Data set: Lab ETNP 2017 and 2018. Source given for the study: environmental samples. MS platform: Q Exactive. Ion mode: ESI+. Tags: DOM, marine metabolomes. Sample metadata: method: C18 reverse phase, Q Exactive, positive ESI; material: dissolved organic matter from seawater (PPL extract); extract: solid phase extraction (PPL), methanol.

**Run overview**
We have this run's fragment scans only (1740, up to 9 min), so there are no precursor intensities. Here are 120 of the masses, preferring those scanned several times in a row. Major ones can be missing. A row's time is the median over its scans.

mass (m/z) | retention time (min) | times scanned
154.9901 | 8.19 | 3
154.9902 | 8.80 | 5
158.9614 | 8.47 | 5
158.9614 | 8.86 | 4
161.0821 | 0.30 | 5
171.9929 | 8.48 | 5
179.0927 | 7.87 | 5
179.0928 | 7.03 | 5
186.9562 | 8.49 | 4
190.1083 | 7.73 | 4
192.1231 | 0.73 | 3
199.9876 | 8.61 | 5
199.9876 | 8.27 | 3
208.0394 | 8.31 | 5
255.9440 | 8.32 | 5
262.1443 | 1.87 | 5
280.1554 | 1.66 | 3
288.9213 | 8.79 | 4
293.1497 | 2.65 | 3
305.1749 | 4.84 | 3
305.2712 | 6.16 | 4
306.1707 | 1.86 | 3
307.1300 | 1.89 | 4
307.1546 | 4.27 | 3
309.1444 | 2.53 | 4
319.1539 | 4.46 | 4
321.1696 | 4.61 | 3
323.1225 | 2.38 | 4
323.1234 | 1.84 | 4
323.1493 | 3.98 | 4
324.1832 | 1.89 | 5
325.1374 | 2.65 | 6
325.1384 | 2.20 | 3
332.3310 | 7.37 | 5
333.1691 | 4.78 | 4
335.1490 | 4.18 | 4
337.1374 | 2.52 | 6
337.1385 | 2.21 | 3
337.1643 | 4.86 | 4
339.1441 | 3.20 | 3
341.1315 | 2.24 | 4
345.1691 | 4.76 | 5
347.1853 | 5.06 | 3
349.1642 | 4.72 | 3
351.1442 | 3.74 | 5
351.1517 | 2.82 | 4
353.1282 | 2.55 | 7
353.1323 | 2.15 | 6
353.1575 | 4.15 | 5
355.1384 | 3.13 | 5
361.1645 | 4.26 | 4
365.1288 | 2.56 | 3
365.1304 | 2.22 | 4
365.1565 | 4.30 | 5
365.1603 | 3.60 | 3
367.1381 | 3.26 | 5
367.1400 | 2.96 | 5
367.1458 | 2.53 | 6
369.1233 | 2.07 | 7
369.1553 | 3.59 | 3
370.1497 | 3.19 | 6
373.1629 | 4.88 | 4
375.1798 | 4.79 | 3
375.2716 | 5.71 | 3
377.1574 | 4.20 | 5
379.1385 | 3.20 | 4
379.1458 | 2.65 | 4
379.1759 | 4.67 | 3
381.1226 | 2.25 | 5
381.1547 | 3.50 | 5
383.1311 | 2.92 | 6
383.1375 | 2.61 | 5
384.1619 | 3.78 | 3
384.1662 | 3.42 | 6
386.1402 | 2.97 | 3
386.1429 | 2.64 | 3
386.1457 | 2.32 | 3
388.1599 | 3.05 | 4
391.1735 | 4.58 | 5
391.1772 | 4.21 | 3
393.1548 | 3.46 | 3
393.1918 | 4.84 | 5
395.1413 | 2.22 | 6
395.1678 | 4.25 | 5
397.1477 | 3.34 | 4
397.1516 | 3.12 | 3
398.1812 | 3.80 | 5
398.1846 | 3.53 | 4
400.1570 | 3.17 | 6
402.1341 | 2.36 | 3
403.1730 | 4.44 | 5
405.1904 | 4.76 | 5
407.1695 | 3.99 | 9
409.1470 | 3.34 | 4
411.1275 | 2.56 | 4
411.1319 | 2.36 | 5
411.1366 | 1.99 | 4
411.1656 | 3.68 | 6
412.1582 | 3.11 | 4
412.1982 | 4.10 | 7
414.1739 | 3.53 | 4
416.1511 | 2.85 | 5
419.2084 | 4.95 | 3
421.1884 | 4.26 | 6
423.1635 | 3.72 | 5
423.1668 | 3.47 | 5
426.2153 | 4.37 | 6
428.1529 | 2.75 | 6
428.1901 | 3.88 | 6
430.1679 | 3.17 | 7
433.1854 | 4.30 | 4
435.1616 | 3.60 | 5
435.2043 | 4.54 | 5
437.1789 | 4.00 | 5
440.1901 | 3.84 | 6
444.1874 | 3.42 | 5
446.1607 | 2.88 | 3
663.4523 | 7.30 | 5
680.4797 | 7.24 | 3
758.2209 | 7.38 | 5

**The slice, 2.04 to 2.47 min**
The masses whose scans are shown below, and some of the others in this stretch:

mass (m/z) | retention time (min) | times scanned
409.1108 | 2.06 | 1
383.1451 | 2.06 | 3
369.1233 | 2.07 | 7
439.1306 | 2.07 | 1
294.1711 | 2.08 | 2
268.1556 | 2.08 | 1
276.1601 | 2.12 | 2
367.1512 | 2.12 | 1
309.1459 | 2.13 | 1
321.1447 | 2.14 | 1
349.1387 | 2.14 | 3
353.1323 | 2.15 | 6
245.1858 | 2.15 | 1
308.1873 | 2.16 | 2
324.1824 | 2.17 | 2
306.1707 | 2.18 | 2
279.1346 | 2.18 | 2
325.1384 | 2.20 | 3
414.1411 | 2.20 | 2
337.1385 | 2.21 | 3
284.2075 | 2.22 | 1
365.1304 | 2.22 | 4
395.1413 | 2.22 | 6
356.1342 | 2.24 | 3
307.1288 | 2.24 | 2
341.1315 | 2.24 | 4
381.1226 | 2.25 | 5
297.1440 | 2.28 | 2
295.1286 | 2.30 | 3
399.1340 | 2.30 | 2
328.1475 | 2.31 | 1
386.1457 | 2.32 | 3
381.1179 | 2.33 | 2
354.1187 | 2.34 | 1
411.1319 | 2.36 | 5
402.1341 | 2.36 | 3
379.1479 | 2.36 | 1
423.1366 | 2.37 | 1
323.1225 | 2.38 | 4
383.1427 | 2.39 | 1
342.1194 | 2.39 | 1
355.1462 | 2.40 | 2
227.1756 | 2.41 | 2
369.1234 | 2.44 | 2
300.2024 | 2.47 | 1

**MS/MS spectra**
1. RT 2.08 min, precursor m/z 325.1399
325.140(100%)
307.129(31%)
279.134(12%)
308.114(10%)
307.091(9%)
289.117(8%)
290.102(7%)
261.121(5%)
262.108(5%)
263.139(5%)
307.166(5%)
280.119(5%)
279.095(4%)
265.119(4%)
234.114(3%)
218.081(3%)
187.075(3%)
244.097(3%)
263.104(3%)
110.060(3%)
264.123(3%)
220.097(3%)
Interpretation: C15H21N2O6+; most likely C15H20N2O6 as [M+H]+. No structure assigned. Estimated probability 0.73.
Peak assignments:
110.060 = C6H8NO+
187.075 = C12H11O2+
218.081 = C12H12NO3+
220.097 = C12H14NO3+
244.097 = C14H14NO3+
262.108 = C14H16NO4+
263.139 = C14H19N2O3+
264.123 = C14H18NO4+
265.119 = C13H17N2O4+
279.134 = C14H19N2O4+
280.119 = C14H18NO5+
290.102 = C15H16NO5+
307.129 = C15H19N2O5+
308.114 = C15H18NO6+
325.140 = precursor

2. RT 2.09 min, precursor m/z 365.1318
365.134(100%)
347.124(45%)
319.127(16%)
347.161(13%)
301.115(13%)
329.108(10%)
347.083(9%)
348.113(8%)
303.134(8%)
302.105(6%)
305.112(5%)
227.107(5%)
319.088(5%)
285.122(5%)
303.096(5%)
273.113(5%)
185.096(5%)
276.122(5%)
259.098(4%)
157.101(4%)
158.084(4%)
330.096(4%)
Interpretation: Tentative composition C15H22N2NaO7+. Another ion of the same compound would help confirm this.

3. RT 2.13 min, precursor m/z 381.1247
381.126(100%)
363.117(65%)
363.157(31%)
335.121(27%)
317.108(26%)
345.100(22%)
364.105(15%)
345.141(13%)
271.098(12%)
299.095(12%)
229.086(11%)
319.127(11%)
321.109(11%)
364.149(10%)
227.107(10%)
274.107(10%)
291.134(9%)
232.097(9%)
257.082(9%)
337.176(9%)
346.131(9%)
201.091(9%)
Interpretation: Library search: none. No formula scored well. Precursor loses CH2O2 to 335.121, CH2O2 + H2O to 317.108.

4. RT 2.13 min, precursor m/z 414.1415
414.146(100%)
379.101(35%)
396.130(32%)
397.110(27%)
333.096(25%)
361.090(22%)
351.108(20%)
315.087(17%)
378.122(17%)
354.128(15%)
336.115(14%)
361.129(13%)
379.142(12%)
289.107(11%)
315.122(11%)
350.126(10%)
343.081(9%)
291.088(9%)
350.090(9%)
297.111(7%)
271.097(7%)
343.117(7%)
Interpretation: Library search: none. No formula scored well. Precursor loses H2O to 396.130, 2 H2O to 378.122, CH2O2 + H2O to 350.126.

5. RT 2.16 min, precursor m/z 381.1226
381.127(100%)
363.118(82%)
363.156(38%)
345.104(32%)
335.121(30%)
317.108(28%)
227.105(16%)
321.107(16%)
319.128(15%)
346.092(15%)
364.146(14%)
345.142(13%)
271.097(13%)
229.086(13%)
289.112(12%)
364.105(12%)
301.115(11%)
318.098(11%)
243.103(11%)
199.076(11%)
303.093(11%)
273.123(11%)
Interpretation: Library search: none. No formula scored well. Precursor loses CH2O2 + H2O to 317.108.

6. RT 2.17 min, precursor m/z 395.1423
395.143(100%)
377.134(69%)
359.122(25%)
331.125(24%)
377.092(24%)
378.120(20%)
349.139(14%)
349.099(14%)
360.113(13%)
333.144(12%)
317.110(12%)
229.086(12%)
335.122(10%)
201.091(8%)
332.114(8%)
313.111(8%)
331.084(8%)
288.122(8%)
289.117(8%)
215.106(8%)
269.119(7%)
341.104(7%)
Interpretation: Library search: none. Ranked ion formulas (unconfirmed): C19H24FN2O4S+ 0.18. Precursor loses 2 H2O to 359.122, C2H4O2 to 335.122.

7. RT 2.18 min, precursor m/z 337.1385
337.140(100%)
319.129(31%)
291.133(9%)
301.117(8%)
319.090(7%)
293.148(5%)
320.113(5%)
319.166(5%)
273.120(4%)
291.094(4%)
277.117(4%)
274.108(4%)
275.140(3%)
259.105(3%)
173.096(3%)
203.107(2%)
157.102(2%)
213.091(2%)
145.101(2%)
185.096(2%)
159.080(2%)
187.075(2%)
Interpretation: Tentative composition C16H21N2O6+. Estimated probability 0.85.
Peak assignments:
145.101 = C11H13+
157.102 = C12H13+
159.080 = C11H11O+
173.096 = C12H13O+
185.096 = C13H13O+
187.075 = C12H11O2+
203.107 = C13H15O2+
213.091 = C14H13O2+
273.120 = C12H19NO6+•
274.108 = C15H16NO4+
275.140 = C15H19N2O3+
291.133 = C15H19N2O4+
319.129 = C16H19N2O5+
320.113 = C16H18NO6+
337.140 = precursor

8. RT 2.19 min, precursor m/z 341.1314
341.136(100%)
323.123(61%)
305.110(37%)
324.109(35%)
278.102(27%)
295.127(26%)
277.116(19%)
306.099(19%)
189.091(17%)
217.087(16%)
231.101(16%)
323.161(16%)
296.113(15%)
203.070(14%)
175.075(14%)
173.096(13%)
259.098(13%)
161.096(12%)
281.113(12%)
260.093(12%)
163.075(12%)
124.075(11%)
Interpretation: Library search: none. No formula scored well. Precursor loses 2 H2O to 305.110, CH2O2 to 295.127, CH2O2 + H2O to 277.116. Small ions: 124.075 C7H10NO+.

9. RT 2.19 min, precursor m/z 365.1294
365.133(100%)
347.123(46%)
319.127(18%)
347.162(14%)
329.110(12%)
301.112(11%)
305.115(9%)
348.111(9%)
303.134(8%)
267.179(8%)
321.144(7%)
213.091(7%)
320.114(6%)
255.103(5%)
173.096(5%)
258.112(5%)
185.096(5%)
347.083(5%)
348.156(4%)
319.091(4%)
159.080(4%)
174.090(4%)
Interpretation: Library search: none. No formula scored well.

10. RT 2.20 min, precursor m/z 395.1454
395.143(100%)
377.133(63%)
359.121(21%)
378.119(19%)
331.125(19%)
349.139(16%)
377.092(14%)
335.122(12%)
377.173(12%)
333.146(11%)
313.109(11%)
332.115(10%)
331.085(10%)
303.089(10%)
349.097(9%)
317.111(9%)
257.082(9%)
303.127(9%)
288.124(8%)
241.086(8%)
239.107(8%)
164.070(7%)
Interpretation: Tentative composition C18H23N2O8+. A better scan would help confirm this. Estimated probability 0.73.
Peak assignments:
164.070 = C9H10NO2+
239.107 = C16H15O2+
241.086 = C15H13O3+
257.082 = C15H13O4+
288.124 = C16H18NO4+
317.111 = C13H19NO8+•
331.125 = C14H21NO8+•
349.139 = C17H21N2O6+
377.133 = C18H21N2O7+
378.119 = C18H20NO8+
395.143 = precursor

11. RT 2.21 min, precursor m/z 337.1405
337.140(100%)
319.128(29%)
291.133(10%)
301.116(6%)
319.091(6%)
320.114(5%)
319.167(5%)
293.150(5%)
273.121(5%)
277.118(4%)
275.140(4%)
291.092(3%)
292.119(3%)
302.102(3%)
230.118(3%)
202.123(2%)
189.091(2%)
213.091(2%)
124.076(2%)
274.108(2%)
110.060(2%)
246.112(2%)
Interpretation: Tentative composition C16H21N2O6+. Estimated probability 0.85.
Peak assignments:
110.060 = C6H8NO+
124.076 = C7H10NO+
189.091 = C12H13O2+
202.123 = C13H16NO+
213.091 = C14H13O2+
230.118 = C14H16NO2+
246.112 = C14H16NO3+
273.121 = C12H19NO6+•
274.108 = C15H16NO4+
275.140 = C15H19N2O3+
277.118 = C14H17N2O4+
292.119 = C15H18NO5+
293.150 = C15H21N2O4+
302.102 = C16H16NO5+
319.128 = C16H19N2O5+
320.114 = C16H18NO6+
337.140 = precursor

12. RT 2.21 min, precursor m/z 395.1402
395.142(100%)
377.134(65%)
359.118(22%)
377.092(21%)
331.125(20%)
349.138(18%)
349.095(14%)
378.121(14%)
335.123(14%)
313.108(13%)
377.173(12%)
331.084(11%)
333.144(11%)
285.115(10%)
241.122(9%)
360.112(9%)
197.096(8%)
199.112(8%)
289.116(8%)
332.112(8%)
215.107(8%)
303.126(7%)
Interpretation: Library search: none. No formula scored well. Precursor loses CH2O2 + H2O to 331.125.

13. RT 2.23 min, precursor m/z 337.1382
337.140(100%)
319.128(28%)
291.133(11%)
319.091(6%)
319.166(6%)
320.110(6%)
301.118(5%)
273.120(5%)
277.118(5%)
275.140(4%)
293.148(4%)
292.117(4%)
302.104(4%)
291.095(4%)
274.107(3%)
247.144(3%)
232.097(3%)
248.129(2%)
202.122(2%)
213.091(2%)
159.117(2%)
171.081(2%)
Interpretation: Tentative composition C16H21N2O6+. Estimated probability 0.85.
Peak assignments:
159.117 = C12H15+
171.081 = C12H11O+
202.122 = C13H16NO+
213.091 = C14H13O2+
232.097 = C13H14NO3+
247.144 = C14H19N2O2+
248.129 = C14H18NO3+
273.120 = C12H19NO6+•
274.107 = C15H16NO4+
275.140 = C15H19N2O3+
277.118 = C14H17N2O4+
291.133 = C15H19N2O4+
292.117 = C15H18NO5+
301.118 = C16H17N2O4+
319.128 = C16H19N2O5+
337.140 = precursor

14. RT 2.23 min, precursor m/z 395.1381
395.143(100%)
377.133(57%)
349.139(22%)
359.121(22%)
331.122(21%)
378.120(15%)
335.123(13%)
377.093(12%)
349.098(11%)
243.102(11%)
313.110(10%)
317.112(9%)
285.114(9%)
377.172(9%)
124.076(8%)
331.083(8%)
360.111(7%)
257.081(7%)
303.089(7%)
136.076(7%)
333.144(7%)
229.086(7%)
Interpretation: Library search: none. No formula scored well. Precursor loses C2H6O to 349.098, CH2O2 + H2O to 331.122. Small ions: 136.076 C8H10NO+, 124.076 C7H10NO+.

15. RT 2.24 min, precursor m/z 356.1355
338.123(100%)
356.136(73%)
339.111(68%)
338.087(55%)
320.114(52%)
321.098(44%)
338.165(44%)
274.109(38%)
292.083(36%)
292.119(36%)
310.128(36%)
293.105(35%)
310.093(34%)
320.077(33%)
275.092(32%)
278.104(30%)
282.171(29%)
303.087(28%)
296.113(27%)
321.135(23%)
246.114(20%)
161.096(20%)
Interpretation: Tentative composition C16H22NO8+.

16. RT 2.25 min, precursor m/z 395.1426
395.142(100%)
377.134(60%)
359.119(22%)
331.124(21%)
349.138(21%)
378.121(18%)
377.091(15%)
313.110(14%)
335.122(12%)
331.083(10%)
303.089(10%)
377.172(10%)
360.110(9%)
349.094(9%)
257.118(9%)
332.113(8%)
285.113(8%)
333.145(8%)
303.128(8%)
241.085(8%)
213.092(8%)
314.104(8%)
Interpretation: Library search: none. No formula scored well. Precursor loses CH2O2 to 349.138, C2H4O2 to 335.122.

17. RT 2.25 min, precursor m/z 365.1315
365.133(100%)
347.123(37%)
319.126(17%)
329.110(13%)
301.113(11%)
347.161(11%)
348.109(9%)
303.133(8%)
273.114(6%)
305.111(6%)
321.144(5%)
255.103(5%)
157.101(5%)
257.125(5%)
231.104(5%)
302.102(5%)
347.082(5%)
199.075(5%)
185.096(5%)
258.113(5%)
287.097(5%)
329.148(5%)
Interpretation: Composition C15H22N2NaO7+; not identified further. Another ion of the same compound would help confirm this.

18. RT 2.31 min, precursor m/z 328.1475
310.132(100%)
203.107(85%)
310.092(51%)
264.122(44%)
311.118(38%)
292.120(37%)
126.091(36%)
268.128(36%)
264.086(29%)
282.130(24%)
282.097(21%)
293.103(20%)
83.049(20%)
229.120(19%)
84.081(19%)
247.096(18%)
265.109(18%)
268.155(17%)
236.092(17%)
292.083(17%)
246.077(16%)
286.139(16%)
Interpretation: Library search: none. No formula scored well. Small ions: 126.091 C7H12NO+, 84.081 C5H10N+, 83.049 C5H7O+. Possible markers: 84.081 (lysine or pipecolate immonium).

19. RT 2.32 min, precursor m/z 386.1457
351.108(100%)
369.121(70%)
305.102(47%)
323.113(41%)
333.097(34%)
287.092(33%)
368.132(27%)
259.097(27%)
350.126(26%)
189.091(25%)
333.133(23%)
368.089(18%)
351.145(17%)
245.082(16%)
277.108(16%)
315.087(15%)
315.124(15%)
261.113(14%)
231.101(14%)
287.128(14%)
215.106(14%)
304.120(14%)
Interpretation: C17H24NO9+; most likely C17H20O9 as [M+NH4]+. No structure assigned. Estimated probability 0.91.
Peak assignments:
189.091 = C12H13O2+
215.106 = C14H15O2+
231.101 = C14H15O3+
259.097 = C15H15O4+
261.113 = C15H17O4+
277.108 = C15H17O5+
287.092 = C16H15O5+
305.102 = C16H17O6+
315.087 = C17H15O6+
323.113 = C16H19O7+
333.097 = C17H17O7+
351.108 = C17H19O8+

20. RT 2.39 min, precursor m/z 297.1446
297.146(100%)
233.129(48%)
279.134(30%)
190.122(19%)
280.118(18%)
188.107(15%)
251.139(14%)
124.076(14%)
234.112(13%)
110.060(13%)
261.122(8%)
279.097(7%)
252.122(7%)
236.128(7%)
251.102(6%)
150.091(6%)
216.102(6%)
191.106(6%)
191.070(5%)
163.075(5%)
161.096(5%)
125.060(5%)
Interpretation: Composition C14H21N2O5+; not identified further. Estimated probability 0.99.
Peak assignments:
110.060 = C6H8NO+
124.076 = C7H10NO+
125.060 = C7H9O2+
150.091 = C9H12NO+
161.096 = C11H13O+
163.075 = C10H11O2+
188.107 = C12H14NO+
190.122 = C12H16NO+
191.070 = C11H11O3+
216.102 = C13H14NO2+
233.129 = C13H17N2O2+
234.112 = C13H16NO3+
236.128 = C13H18NO3+
251.102 = C12H15N2O4+
251.139 = C13H19N2O3+
252.122 = C13H18NO4+
261.122 = C14H17N2O3+
279.134 = C14H19N2O4+
280.118 = C14H18NO5+
297.146 = precursor

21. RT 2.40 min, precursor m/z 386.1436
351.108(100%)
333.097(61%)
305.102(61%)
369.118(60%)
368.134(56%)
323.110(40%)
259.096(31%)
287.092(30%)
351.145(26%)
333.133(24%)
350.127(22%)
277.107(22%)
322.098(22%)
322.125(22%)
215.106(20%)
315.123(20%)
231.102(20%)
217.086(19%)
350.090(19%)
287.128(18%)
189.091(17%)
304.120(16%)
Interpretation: Composition C17H24NO9+; not identified further. Estimated probability 1.00.
Peak assignments:
189.091 = C12H13O2+
215.106 = C14H15O2+
217.086 = C13H13O3+
231.102 = C14H15O3+
259.096 = C15H15O4+
277.107 = C15H17O5+
287.092 = C16H15O5+
305.102 = C16H17O6+
333.097 = C17H17O7+
351.108 = C17H19O8+
368.134 = C17H22NO8+
369.118 = C17H21O9+

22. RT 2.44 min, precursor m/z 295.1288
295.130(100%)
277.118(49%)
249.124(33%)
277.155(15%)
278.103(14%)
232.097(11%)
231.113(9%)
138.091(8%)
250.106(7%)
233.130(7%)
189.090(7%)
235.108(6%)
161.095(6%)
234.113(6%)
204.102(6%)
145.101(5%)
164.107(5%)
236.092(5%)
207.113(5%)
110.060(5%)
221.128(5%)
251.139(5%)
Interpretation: Composition C14H19N2O5+; not identified further. Estimated probability 1.00.
Peak assignments:
110.060 = C6H8NO+
138.091 = C8H12NO+
145.101 = C11H13+
161.095 = C11H13O+
164.107 = C10H14NO+
204.102 = C12H14NO2+
207.113 = C11H15N2O2+
221.128 = C12H17N2O2+
231.113 = C13H15N2O2+
232.097 = C13H14NO3+
234.113 = C13H16NO3+
235.108 = C12H15N2O3+
236.092 = C12H14NO4+
249.124 = C13H17N2O3+
251.139 = C13H19N2O3+
277.118 = C14H17N2O4+
278.103 = C14H16NO5+
295.130 = precursor

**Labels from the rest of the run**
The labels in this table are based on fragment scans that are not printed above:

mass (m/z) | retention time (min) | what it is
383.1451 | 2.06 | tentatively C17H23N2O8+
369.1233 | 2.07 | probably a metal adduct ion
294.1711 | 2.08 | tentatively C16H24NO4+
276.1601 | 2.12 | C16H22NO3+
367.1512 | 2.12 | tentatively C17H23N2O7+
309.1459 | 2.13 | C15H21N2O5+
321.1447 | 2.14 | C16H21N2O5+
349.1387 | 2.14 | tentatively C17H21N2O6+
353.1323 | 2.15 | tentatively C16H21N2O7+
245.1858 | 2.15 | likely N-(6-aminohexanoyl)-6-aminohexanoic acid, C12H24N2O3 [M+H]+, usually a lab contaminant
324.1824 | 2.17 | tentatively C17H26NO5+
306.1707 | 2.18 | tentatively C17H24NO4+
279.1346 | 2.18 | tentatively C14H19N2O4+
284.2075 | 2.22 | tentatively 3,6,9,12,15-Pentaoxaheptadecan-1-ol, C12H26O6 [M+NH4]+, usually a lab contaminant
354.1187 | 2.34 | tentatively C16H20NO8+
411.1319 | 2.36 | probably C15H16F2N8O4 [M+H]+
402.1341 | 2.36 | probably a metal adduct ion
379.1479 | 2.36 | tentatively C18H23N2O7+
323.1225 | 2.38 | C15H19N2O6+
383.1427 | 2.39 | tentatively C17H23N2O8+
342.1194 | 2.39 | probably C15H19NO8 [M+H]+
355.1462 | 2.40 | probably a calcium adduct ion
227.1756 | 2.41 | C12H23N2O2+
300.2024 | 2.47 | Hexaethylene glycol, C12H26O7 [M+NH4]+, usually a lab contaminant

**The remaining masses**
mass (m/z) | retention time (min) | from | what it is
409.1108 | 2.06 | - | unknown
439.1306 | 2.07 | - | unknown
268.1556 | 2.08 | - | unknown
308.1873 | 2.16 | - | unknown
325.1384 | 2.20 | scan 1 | probably C15H20N2O6 [M+H]+
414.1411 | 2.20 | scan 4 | unknown
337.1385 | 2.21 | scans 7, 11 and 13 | tentatively C16H21N2O6+
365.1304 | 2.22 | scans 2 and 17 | tentatively C15H22N2NaO7+
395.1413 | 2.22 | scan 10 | tentatively C18H23N2O8+
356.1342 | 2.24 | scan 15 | tentatively C16H22NO8+
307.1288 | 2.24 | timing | probably [M+H-H2O]+ of the molecule that gives 325.1384 (C15H20N2O6)
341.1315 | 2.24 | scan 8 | unknown
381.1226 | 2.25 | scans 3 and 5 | unknown
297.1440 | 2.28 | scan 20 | C14H21N2O5+
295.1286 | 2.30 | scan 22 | C14H19N2O5+
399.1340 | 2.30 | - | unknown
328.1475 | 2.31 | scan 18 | unknown
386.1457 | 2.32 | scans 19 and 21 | probably C17H20O9 [M+NH4]+
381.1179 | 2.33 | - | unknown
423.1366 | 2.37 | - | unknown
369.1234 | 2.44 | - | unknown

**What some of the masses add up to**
- At 2.20 min, 2 masses probably come from one molecule, C15H20N2O6: 325.1384 [M+H]+ and 307.1288 [M+H-H2O]+.